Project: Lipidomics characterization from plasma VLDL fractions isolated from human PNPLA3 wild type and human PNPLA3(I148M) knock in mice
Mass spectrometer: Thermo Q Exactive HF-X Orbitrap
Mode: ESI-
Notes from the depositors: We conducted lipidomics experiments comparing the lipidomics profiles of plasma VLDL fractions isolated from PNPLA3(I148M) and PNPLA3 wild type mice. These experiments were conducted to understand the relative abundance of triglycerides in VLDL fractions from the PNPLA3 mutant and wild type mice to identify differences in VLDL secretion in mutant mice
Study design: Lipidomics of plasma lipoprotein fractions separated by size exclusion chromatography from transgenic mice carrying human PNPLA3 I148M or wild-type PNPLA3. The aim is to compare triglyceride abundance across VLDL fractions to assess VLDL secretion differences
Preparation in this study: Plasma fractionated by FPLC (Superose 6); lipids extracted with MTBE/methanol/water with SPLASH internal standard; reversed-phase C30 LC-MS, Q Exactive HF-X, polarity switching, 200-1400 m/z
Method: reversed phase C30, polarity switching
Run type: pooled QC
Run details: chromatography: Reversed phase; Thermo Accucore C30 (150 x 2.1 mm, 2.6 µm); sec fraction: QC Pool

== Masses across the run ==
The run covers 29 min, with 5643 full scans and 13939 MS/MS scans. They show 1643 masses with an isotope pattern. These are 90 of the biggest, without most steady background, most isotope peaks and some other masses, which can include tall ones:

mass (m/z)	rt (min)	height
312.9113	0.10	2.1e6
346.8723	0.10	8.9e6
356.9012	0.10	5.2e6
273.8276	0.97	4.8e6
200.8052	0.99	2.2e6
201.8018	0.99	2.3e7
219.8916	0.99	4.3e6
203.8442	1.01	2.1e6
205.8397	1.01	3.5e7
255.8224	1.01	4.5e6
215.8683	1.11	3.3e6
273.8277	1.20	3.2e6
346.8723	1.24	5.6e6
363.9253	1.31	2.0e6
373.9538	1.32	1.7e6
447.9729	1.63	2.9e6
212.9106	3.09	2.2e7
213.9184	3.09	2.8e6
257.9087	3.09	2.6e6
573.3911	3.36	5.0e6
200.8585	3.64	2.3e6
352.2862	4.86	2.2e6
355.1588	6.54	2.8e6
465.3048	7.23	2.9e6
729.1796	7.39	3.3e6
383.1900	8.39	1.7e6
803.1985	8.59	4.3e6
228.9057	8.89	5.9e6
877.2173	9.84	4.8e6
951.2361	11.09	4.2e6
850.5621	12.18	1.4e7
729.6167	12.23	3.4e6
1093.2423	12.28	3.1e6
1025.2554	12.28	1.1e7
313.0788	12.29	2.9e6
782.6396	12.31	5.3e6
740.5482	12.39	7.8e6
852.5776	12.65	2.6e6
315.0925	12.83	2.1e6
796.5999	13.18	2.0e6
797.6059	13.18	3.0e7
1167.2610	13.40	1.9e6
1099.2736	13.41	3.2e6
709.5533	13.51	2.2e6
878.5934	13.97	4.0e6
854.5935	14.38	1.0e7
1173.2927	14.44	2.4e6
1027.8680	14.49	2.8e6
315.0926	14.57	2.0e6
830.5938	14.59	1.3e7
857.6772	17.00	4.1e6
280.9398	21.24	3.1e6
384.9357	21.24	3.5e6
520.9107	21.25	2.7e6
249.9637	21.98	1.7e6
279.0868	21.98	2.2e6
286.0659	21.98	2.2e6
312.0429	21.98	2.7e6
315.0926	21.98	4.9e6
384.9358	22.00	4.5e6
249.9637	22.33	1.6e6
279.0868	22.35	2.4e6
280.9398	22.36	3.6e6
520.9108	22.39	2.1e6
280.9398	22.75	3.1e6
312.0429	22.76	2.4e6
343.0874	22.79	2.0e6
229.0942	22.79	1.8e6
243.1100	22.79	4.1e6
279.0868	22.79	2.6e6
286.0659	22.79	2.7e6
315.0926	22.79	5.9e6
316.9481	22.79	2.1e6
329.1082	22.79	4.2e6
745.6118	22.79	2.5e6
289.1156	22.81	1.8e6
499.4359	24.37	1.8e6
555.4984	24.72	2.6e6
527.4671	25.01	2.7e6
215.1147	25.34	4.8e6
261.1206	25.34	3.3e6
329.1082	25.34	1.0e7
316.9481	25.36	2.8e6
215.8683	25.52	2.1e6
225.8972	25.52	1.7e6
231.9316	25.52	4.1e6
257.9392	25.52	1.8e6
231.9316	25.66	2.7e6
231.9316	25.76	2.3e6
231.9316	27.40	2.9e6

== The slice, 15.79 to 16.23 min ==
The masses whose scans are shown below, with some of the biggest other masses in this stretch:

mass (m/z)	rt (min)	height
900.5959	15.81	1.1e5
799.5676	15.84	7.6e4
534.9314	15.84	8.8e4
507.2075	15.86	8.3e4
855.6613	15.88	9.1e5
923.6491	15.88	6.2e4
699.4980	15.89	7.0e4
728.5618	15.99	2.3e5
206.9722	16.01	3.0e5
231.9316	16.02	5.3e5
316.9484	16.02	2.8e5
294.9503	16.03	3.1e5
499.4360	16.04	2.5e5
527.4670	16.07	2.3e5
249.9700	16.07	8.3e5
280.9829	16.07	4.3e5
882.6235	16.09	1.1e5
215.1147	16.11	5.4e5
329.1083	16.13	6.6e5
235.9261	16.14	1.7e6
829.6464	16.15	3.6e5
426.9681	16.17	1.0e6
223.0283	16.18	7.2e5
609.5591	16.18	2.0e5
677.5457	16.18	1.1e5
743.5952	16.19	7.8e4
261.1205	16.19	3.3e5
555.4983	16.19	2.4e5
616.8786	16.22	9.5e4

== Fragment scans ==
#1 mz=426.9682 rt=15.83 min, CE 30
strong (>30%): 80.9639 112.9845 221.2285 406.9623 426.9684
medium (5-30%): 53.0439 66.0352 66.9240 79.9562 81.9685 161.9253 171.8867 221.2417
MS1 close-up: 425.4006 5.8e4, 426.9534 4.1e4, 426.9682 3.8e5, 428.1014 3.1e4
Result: Reads as inorganic or metal-containing ion.

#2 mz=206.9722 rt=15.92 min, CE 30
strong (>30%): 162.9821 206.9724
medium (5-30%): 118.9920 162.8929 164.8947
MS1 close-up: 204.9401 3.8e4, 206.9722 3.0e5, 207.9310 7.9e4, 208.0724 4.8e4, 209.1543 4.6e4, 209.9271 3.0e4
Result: Reads as inorganic or metal-containing ion.

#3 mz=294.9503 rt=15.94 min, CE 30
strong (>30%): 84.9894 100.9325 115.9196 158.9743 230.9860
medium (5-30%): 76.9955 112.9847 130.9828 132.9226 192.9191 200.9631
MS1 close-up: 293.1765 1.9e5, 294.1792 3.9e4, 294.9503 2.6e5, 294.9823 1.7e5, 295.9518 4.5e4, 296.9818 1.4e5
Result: Reads as inorganic or metal-containing ion.

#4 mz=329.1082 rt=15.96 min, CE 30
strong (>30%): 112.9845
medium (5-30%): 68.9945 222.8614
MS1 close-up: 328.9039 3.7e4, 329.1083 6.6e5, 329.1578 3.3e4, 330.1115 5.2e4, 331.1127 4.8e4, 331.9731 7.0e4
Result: Ion C10H16F3N4O5-, likely [M+CF3COO]- of C8H16N4O3; structure open. Class: Carboxylic acids and derivatives. Another ion of the same compound would help confirm this.
Annotated peaks: 112.9845 C2F3O2-

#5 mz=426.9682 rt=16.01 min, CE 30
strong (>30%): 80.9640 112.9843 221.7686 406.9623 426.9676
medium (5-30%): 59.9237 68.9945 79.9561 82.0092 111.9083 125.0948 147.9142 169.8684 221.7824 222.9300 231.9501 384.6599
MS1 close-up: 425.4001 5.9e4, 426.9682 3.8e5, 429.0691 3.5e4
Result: Reads as inorganic or metal-containing ion.

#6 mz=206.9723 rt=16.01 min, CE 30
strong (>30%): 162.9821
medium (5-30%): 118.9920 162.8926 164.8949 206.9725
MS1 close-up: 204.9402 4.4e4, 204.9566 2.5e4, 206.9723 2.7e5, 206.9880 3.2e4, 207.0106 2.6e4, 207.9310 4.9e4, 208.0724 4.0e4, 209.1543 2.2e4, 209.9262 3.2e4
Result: Reads as inorganic or metal-containing ion.

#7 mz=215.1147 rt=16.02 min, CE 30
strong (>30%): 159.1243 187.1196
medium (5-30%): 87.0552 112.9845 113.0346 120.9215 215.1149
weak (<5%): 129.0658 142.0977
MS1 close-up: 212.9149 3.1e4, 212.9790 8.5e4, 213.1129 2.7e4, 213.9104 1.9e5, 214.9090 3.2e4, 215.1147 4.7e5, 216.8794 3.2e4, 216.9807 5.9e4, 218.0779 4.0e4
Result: Ion formula probably C8H15N4O3-. Another ion of the same compound would help confirm this.
Annotated peaks: 215.1149 C8H15N4O3- precursor; 187.1196 C7H15N4O2- loss of CO; 159.1243 C6H15N4O- loss of C2O2; 142.0977 C6H12N3O- loss of C2H3NO2; 129.0658 C5H9N2O2- loss of C3H6N2O; 113.0346 C4H5N2O2-

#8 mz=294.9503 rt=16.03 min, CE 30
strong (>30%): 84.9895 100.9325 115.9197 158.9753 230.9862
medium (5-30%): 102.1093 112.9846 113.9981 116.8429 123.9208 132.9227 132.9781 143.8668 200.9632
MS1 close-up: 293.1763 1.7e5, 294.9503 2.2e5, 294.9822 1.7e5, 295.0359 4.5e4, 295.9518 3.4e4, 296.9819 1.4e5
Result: Reads as inorganic or metal-containing ion.

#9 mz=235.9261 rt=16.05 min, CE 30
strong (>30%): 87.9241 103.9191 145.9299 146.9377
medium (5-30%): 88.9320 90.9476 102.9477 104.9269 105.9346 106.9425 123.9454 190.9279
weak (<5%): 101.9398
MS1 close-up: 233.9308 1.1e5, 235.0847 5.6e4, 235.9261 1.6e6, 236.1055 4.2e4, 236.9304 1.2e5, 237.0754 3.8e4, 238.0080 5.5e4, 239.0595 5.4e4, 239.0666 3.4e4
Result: Reads as inorganic or metal-containing ion.

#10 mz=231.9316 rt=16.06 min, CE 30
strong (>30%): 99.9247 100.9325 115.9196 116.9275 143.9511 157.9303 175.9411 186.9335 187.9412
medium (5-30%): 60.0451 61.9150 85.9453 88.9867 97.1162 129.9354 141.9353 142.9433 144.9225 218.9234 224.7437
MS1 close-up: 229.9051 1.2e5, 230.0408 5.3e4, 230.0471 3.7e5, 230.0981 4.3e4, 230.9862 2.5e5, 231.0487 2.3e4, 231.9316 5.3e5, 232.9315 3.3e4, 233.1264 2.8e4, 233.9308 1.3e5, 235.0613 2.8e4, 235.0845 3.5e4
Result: Reads as inorganic or metal-containing ion.

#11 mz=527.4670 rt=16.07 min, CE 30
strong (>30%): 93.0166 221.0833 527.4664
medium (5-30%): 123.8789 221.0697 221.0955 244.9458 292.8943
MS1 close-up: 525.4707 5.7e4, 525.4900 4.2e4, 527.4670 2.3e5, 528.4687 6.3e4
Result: Ion formula C32H63O5-; adduct and structure open. Another ion of the same compound would help confirm this.

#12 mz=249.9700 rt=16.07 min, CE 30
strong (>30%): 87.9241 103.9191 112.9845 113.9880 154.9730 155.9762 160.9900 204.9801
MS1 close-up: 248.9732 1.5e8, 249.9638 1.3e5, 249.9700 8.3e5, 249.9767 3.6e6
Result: Reads as inorganic or metal-containing ion. The spectrum may be mixed.

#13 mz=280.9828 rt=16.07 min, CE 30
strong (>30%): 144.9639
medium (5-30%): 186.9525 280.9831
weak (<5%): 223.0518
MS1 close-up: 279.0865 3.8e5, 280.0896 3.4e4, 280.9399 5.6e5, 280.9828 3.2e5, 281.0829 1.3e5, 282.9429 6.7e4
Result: Reads as inorganic or metal-containing ion. The spectrum may be mixed.

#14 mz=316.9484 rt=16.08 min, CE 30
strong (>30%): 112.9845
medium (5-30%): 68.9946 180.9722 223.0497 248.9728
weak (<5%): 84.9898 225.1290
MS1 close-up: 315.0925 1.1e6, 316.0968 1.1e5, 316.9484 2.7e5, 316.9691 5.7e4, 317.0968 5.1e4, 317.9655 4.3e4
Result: Reads as inorganic or metal-containing ion.

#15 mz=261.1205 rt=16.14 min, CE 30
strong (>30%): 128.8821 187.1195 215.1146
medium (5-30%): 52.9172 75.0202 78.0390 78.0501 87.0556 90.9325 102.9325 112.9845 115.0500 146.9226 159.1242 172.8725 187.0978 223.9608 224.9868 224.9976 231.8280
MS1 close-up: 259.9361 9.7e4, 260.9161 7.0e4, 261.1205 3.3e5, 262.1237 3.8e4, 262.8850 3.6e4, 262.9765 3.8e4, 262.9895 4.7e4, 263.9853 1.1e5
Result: Ion formula probably C9H17N4O5-.
Annotated peaks: 215.1146 C8H15N4O3- loss of CH2O2; 187.1195 C7H15N4O2- loss of C2H2O3; 159.1242 C6H15N4O-; 87.0556 C3H7N2O-

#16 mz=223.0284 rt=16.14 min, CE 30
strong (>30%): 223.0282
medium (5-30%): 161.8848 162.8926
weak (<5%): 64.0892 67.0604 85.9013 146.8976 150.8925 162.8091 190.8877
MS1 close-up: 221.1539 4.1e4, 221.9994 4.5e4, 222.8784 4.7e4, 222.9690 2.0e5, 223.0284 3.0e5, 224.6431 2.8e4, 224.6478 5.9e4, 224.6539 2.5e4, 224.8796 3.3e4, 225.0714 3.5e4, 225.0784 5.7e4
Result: Reads as inorganic or metal-containing ion.

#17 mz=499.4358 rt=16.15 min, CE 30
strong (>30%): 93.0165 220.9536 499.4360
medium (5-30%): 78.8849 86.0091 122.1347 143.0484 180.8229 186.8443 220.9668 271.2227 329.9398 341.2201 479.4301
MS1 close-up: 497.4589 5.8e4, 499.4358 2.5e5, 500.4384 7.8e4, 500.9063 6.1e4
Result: Ion formula probably C30H59O5-. Another ion of the same compound would help confirm this. Much of the strong signal is not assigned to this ion.

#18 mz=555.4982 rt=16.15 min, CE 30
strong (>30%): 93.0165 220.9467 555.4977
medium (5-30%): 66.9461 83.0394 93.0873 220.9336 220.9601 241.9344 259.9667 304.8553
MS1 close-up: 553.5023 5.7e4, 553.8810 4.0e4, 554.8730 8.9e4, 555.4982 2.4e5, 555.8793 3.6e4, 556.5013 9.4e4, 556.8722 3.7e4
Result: Ion formula probably C34H67O5-. Another ion of the same compound would help confirm this. Much of the strong signal is not assigned to this ion.

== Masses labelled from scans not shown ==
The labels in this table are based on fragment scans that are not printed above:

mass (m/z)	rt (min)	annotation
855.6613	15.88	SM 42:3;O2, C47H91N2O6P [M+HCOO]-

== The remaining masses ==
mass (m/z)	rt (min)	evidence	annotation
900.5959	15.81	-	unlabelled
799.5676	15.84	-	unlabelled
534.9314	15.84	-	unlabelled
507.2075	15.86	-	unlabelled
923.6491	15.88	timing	probably [M+HCOO+HCOONa]- of the molecule that gives 855.6613 (SM 42:3;O2)
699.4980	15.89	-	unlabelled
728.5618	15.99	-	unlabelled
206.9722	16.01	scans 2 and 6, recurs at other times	probably an inorganic or metal-containing ion (perhaps background, or a peak's tail)
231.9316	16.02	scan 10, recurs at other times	probably an inorganic or metal-containing ion (perhaps background, or a peak's tail)
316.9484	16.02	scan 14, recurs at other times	probably an inorganic or metal-containing ion (perhaps background, or a peak's tail)
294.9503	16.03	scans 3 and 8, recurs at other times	probably an inorganic or metal-containing ion (perhaps background, or a peak's tail)
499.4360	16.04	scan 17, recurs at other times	tentatively C30H59O5- (the spectrum may be mixed) (perhaps background, or a peak's tail)
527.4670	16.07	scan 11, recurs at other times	probably C32H63O5- (perhaps background, or a peak's tail)
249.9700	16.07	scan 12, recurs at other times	probably an inorganic or metal-containing ion (perhaps background, or a peak's tail)
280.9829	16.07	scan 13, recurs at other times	probably an inorganic or metal-containing ion (perhaps background, or a peak's tail)
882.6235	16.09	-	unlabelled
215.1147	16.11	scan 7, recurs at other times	tentatively C8H15N4O3- (perhaps background, or a peak's tail)
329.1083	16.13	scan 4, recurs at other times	probably C8H16N4O3 [M+CF3COO]- (perhaps background, or a peak's tail)
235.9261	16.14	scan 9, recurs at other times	probably an inorganic or metal-containing ion (perhaps background, or a peak's tail)
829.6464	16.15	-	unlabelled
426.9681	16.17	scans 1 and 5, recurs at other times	probably an inorganic or metal-containing ion (perhaps background, or a peak's tail)
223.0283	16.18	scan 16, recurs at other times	probably an inorganic or metal-containing ion (perhaps background, or a peak's tail)
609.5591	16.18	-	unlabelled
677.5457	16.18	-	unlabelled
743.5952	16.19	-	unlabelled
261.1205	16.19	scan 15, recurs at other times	tentatively C9H17N4O5- (perhaps background, or a peak's tail)
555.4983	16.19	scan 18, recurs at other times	tentatively C34H67O5- (the spectrum may be mixed) (perhaps background, or a peak's tail)
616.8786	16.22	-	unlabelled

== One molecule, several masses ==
- At 15.88 min, 2 masses probably come from one molecule, SM 42:3;O2 (C47H91N2O6P): 855.6613 [M+HCOO]- and 923.6491 [M+HCOO+HCOONa]-.